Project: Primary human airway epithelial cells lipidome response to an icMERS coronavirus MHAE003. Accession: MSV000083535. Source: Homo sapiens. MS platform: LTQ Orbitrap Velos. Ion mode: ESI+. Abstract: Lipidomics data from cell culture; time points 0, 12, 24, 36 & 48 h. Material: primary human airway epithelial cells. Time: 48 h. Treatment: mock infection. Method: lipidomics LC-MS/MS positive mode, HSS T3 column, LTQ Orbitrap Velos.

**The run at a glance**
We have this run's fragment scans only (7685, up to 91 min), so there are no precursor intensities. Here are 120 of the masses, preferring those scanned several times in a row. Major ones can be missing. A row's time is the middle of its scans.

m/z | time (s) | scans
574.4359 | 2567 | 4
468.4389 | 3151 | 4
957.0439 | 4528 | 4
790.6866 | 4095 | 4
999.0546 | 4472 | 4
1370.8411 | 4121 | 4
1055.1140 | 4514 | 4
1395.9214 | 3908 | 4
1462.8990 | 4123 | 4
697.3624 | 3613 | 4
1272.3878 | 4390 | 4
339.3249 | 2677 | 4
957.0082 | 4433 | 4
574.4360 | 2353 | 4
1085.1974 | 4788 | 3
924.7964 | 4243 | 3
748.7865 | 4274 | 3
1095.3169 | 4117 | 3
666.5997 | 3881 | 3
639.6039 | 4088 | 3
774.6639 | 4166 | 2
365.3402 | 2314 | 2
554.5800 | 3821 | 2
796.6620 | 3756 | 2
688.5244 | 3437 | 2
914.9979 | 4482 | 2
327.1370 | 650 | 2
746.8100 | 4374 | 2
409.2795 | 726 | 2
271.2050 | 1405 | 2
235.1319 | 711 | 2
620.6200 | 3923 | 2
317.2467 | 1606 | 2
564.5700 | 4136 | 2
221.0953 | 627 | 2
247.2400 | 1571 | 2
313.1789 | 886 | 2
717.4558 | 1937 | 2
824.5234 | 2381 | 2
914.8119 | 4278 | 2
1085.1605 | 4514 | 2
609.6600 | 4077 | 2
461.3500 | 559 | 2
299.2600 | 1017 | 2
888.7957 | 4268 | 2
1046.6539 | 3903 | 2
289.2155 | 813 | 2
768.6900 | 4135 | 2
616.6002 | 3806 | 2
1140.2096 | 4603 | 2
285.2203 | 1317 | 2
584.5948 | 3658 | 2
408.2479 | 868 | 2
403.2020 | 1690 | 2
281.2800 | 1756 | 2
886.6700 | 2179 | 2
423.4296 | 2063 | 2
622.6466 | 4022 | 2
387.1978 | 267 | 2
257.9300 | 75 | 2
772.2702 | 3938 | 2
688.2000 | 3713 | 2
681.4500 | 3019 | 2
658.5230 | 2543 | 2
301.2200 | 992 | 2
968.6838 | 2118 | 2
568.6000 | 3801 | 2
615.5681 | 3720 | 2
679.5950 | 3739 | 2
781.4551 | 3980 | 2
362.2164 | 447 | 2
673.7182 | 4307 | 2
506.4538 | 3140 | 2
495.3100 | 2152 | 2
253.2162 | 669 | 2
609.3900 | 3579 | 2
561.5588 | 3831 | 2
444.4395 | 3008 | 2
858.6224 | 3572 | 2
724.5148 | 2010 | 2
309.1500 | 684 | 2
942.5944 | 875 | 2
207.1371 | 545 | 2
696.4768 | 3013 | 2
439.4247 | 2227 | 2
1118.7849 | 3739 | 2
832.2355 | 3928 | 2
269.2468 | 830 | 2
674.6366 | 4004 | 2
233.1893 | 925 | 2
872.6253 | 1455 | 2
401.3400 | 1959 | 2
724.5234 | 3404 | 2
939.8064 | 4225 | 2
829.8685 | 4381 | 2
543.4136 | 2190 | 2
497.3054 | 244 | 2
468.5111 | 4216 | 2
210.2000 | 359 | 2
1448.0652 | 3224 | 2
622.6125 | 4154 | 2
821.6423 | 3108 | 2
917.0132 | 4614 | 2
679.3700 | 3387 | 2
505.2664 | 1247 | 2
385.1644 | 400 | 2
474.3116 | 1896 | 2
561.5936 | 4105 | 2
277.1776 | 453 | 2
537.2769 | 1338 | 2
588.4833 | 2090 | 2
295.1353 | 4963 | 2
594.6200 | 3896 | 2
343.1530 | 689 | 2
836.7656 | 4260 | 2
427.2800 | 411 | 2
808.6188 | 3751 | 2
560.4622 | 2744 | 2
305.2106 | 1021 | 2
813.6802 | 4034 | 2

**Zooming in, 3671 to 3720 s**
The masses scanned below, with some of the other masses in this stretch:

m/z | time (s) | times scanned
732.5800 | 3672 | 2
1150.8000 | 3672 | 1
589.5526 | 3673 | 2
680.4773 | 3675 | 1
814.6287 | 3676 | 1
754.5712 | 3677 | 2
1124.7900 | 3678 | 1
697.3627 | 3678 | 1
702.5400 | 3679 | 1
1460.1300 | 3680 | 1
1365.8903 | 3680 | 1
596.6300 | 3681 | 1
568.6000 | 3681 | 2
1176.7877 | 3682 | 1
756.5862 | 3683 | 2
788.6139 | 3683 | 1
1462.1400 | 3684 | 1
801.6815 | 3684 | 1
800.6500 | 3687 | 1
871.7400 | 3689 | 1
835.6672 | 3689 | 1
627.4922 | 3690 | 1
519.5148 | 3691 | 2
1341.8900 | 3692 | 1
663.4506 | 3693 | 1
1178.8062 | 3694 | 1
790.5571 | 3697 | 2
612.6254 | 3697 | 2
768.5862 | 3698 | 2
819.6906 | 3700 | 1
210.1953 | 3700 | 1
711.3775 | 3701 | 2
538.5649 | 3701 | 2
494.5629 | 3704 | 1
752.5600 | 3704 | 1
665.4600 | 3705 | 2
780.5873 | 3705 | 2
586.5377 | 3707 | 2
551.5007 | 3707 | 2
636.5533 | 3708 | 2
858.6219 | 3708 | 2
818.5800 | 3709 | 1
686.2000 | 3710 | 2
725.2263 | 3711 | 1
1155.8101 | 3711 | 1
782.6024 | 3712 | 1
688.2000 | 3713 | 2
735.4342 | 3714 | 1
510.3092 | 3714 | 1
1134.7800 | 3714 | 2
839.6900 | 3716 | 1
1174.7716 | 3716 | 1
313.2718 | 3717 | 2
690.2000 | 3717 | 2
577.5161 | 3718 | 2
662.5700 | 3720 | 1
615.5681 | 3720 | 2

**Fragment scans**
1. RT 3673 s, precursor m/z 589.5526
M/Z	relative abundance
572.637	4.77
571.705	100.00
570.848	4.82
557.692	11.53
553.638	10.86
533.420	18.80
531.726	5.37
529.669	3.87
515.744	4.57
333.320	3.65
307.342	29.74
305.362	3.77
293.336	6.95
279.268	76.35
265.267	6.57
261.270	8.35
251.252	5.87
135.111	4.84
The ion is C39H73O3+. A better scan would help confirm this.

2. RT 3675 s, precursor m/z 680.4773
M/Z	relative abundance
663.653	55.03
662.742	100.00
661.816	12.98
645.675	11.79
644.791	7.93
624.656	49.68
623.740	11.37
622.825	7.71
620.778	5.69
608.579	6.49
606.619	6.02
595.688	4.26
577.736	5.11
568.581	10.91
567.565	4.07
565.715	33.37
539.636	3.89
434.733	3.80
Ion formula probably C42H67NO4P+. This ion alone may not settle the call. Much of the strong signal is not assigned to this ion.

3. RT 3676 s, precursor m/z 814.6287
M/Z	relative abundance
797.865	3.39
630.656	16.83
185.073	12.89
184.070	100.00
The ion is C46H89NO8P+.

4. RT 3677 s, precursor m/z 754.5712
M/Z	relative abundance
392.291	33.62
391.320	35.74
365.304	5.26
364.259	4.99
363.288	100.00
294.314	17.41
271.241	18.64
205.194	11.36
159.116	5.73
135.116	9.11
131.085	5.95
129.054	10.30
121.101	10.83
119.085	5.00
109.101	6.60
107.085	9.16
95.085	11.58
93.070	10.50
The ion is C43H81NO7P+. Confidence 1.00.
Peaks: 93.070 C7H9+ | 95.085 C7H11+ | 107.085 C8H11+ | 109.101 C8H13+ | 119.085 C9H11+ | 121.101 C9H13+ | 129.054 C6H9O3+ | 131.085 C10H11+ | 135.116 C10H15+ | 159.116 C12H15+ | 205.194 C15H25+ | 271.241 C20H31+ | 294.314 C20H40N+ | 363.288 C23H39O3+ | 364.259 C18H39NO4P+ | 365.304 C23H41O3+ | 391.320 C25H43O3+

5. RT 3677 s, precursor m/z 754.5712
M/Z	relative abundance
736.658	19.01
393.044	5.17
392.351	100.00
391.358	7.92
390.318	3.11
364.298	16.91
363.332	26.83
The ion is C43H81NO7P+. A better scan would help confirm this. Confidence 0.98.
Peaks: 391.358 C26H47O2+ | 392.351 C25H46NO2+

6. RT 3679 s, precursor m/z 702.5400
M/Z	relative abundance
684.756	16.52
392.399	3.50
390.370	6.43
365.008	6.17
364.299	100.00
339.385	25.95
Tentatively the lipid PE 34:0 (C39H78NO8P, [M+H-H2O]+). Confidence 0.63.
Peaks: 390.370 C26H48NO+

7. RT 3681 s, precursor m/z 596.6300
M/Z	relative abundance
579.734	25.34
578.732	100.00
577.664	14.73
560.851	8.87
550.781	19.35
Ion formula probably C39H82NO2+. A better scan would help confirm this.

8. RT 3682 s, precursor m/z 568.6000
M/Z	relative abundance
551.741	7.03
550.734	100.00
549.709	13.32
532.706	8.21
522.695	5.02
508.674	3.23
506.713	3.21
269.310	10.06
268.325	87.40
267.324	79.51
The ion is C37H78NO2+. A better scan would help confirm this.

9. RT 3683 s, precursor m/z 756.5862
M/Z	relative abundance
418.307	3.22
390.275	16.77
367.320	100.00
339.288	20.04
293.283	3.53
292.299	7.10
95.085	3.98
The ion is C43H83NO7P+. Confidence 0.99. Likely class: Glycerophospholipids.
Peaks: 292.299 C20H38N+ | 339.288 C21H39O3+ | 367.320 C23H43O3+ | 390.275 C20H41NO4P+

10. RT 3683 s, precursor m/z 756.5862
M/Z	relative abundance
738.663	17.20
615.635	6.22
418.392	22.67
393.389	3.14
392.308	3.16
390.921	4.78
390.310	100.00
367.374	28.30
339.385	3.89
The ion is C43H83NO7P+. A better scan would help confirm this. Confidence 0.97.
Peaks: 390.310 C21H45NO3P+

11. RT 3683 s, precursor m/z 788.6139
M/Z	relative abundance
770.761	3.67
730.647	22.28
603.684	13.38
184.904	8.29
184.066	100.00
Ion formula probably C44H87NO8P+. A better scan would help confirm this.

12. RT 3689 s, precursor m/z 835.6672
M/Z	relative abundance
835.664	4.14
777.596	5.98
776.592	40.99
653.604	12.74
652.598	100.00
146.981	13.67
Ion C47H93N2NaO6P+, likely [M+Na]+ of C47H93N2O6P; structure open. Confidence 0.96.
Peaks: 146.981 C2H5NaO4P+ | 776.592 C44H84NNaO6P+ (C3H9N lost) | 835.664 precursor

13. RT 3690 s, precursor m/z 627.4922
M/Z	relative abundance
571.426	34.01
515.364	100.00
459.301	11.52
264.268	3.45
Ion C40H68O3P+, likely [M+H]+ of C40H67O3P; structure open. Confidence 0.97.
Peaks: 459.301 C28H44O3P+ (C12H24 lost) | 515.364 C32H52O3P+ (C8H16 lost) | 571.426 C36H60O3P+ (C4H8 lost)

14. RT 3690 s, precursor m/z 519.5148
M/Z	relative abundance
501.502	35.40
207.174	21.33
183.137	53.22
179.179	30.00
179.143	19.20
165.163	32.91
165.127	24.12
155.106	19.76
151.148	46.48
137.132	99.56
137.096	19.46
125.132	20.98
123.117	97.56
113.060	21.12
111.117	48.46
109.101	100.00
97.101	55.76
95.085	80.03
Ion C35H67O2+, likely [M+H]+ of C35H66O2; structure open. Confidence 0.81.
Peaks: 95.085 C7H11+ | 97.101 C7H13+ | 109.101 C8H13+ | 111.117 C8H15+ | 113.060 C6H9O2+ | 123.117 C9H15+ | 125.132 C9H17+ | 137.096 C9H13O+ | 137.132 C10H17+ | 151.148 C11H19+ | 155.106 C9H15O2+ | 165.127 C11H17O+ | 165.163 C12H21+ | 179.143 C12H19O+ | 179.179 C13H23+ | 183.137 C11H19O2+ | 207.174 C14H23O+ | 501.502 C35H65O+ (H2O lost)
Candidates for C35H66O2 [M+H]+, with the chance of each: CCCCCCCCCCCCCCCCCCCCCCCCCCCCCCC1=CC(C)OC1=O (in silico), p=12% | other, p=88%

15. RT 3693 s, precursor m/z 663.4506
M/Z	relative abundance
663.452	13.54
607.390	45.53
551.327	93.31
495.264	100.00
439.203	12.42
[M+H]+ of C42H63O4P, probably Tris(2,4-di-tert-butylphenyl)phosphate, CC(C)(C)c1ccc(OP(=O)(Oc2ccc(C(C)(C)C)cc2C(C)(C)C)Oc2ccc(C(C)(C)C)cc2C(C)(C)C)c(C(C)(C)C)c1. Confidence 0.80.
Peaks: 439.203 C26H32O4P+ | 495.264 C30H40O4P+ (C12H24 lost) | 551.327 C34H48O4P+ (C8H16 lost) | 607.390 C38H56O4P+ (C4H8 lost) | 663.452 precursor
Candidates for C42H63O4P [M+H]+, with the chance of each: Tris(2,4-di-tert-butylphenyl)phosphate, CC(C)(C)c1ccc(OP(=O)(Oc2ccc(C(C)(C)C)cc2C(C)(C)C)Oc2ccc(C(C)(C)C)cc2C(C)(C)C)c(C(C)(C)C)c1, p=80% | tris(3,5-ditert-butylphenyl) phosphate, CC(C)(C)c1cc(OP(=O)(Oc2cc(C(C)(C)C)cc(C(C)(C)C)c2)Oc2cc(C(C)(C)C)cc(C(C)(C)C)c2)cc(C(C)(C)C)c1, p=4% | other, p=16%

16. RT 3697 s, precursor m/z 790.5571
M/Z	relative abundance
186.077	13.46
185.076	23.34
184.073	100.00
Ion C42H81NO10P+, likely [M+H]+ of C42H80NO10P; structure open. Confidence 0.93.
Peaks: 184.073 C5H15NO4P+

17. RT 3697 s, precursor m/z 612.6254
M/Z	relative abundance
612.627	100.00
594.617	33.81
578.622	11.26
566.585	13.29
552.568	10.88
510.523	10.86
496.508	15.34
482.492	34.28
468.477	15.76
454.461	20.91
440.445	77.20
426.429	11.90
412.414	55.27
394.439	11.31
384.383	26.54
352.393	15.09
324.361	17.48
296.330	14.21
Ion C39H82NO3+; neutral C39H81NO3, RDBE 0; structure open.
Peaks: 296.330 C20H42N+ | 324.361 C22H46N+ | 352.393 C24H50N+ | 384.383 C24H50NO2+ | 394.439 C27H56N+ | 412.414 C26H54NO2+ | 426.429 C27H56NO2+ (C12H26O lost) | 440.445 C28H58NO2+ (C11H24O lost) | 454.461 C29H60NO2+ (C10H22O lost) | 468.477 C30H62NO2+ (C9H20O lost) | 482.492 C31H64NO2+ (C8H18O lost) | 496.508 C32H66NO2+ (C7H16O lost) | 510.523 C33H68NO2+ (C6H14O lost) | 552.568 C36H74NO2+ (C3H8O lost) | 566.585 C37H76NO2+ (C2H6O lost) | 594.617 C39H80NO2+ (H2O lost) | 612.627 precursor

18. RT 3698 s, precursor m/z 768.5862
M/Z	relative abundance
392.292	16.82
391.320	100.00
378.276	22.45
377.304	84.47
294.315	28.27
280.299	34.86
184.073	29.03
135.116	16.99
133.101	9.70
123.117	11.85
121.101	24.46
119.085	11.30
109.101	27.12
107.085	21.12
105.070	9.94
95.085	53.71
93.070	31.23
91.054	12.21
The ion is C44H83NO7P+. Confidence 0.98. Likely class: Glycerophospholipids.
Peaks: 91.054 C7H7+ | 93.070 C7H9+ | 95.085 C7H11+ | 105.070 C8H9+ | 107.085 C8H11+ | 109.101 C8H13+ | 119.085 C9H11+ | 121.101 C9H13+ | 123.117 C9H15+ | 133.101 C10H13+ | 135.116 C10H15+ | 184.073 C5H15NO4P+ | 280.299 C19H38N+ | 294.315 C20H40N+ | 377.304 C24H41O3+ | 391.320 C25H43O3+

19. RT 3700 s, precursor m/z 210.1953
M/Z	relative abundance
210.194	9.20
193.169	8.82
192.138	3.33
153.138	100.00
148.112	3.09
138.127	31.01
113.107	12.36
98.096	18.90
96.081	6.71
Ion C12H24N3+, likely [M+H]+ of C12H23N3; structure open. Confidence 0.85.
Peaks: 96.081 C6H10N+ (C6H14N2 lost) | 98.096 C6H12N+ (C6H12N2 lost) | 113.107 C6H13N2+ (C6H11N lost) | 138.127 C9H16N+ (C3H8N2 lost) | 153.138 C9H17N2+ (C3H7N lost) | 193.169 C12H21N2+ (NH3 lost) | 210.194 precursor

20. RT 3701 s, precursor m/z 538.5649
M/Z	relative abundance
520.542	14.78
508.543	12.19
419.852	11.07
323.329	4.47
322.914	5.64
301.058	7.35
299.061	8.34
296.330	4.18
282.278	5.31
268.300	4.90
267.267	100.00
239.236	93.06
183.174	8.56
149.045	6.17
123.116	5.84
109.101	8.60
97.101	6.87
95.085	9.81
Fragments with one fitting formula: 123.116 C9H15+, 109.101 C8H13+, 97.101 C7H13+, 95.085 C7H11+. No formula scored well. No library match.

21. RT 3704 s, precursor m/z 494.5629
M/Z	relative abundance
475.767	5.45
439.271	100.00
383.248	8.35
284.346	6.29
Ion formula probably C34H72N+.

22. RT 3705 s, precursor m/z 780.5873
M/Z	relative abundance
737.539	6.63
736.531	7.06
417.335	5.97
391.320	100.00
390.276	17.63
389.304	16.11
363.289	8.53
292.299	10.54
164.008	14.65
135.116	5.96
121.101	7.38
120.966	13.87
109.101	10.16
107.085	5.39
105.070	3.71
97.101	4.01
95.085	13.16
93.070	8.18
The ion is C45H83NO7P+. Confidence 1.00.
Peaks: 93.070 C7H9+ | 95.085 C7H11+ | 97.101 C7H13+ | 107.085 C8H11+ | 109.101 C8H13+ | 121.101 C9H13+ | 135.116 C10H15+ | 292.299 C20H38N+ | 363.289 C23H39O3+ | 389.304 C25H41O3+ | 391.320 C25H43O3+ | 417.335 C27H45O3+

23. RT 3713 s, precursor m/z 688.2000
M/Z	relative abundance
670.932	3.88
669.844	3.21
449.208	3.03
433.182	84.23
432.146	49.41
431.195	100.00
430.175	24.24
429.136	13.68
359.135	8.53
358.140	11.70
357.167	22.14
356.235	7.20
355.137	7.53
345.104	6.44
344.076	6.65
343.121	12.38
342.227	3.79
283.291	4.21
Formula candidates: C36H34NO13+ 0.13. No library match.

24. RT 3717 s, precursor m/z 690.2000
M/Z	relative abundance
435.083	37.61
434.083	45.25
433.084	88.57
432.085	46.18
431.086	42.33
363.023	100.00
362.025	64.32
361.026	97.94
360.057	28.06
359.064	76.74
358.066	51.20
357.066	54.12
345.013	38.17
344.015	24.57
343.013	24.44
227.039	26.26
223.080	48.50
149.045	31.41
Formula candidates: C32H36NO16+ 0.27. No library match.

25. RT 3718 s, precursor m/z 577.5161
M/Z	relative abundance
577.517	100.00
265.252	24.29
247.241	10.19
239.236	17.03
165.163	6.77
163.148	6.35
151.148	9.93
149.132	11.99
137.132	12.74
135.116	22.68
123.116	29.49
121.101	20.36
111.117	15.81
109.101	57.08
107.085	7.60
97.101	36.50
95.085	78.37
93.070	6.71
The ion is C37H69O4+. Confidence 1.00.
Peaks: 93.070 C7H9+ | 95.085 C7H11+ | 97.101 C7H13+ | 107.085 C8H11+ | 109.101 C8H13+ | 111.117 C8H15+ | 121.101 C9H13+ | 123.116 C9H15+ | 135.116 C10H15+ | 137.132 C10H17+ | 149.132 C11H17+ | 151.148 C11H19+ | 163.148 C12H19+ | 165.163 C12H21+ | 239.236 C16H31O+ | 247.241 C18H31+ | 265.252 C18H33O+ | 577.517 precursor

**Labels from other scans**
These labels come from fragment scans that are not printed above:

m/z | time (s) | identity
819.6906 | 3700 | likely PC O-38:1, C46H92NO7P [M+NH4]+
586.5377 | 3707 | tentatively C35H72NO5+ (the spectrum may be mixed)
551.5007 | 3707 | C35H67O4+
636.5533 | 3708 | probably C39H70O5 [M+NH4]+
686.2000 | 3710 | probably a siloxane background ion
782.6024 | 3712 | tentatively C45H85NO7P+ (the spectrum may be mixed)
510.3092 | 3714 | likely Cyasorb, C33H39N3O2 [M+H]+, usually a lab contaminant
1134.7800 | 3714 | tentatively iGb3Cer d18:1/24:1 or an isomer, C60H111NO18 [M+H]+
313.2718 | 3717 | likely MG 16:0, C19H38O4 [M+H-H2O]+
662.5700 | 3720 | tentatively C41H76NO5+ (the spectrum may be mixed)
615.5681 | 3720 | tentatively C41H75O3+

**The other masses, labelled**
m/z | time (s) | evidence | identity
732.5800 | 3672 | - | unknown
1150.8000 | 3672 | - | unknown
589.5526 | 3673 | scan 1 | probably C39H73O3+
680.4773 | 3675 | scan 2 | tentatively C42H67NO4P+ (the spectrum may be mixed)
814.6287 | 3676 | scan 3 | probably C46H89NO8P+
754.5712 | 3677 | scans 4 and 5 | C43H81NO7P+
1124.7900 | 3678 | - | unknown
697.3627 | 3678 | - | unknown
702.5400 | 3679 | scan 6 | tentatively PE 34:0, C39H78NO8P [M+H-H2O]+
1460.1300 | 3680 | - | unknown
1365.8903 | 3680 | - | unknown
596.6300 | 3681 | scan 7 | tentatively C39H82NO2+
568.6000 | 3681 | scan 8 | probably C37H78NO2+
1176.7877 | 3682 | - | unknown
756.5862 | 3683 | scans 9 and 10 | C43H83NO7P+
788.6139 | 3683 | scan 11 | tentatively C44H87NO8P+
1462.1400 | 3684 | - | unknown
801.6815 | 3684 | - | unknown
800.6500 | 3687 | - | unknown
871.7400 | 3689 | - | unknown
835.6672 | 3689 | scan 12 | probably C47H93N2O6P [M+Na]+
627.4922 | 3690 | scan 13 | probably C40H67O3P [M+H]+
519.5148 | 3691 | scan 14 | probably C35H66O2 [M+H]+
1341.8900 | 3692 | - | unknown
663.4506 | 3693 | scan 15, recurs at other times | likely Tris(2,4-di-tert-butylphenyl)phosphate, C42H63O4P [M+H]+, usually a lab contaminant (perhaps background, or a peak's tail)
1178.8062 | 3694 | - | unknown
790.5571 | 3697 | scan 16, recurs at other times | probably C42H80NO10P [M+H]+ (perhaps background, or a peak's tail)
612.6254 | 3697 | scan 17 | C39H82NO3+
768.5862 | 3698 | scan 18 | C44H83NO7P+
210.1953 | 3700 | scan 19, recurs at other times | probably C12H23N3 [M+H]+ (perhaps background, or a peak's tail)
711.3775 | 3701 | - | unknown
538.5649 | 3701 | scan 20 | unknown
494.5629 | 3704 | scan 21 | tentatively C34H72N+
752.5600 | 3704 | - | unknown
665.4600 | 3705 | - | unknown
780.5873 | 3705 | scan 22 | C45H83NO7P+
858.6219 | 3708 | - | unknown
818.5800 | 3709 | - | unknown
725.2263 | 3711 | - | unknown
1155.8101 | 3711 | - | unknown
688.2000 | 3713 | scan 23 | unknown
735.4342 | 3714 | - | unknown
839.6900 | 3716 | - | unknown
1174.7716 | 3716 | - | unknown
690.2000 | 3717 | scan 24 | unknown
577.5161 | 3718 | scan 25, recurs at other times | C37H69O4+ (perhaps background, or a peak's tail)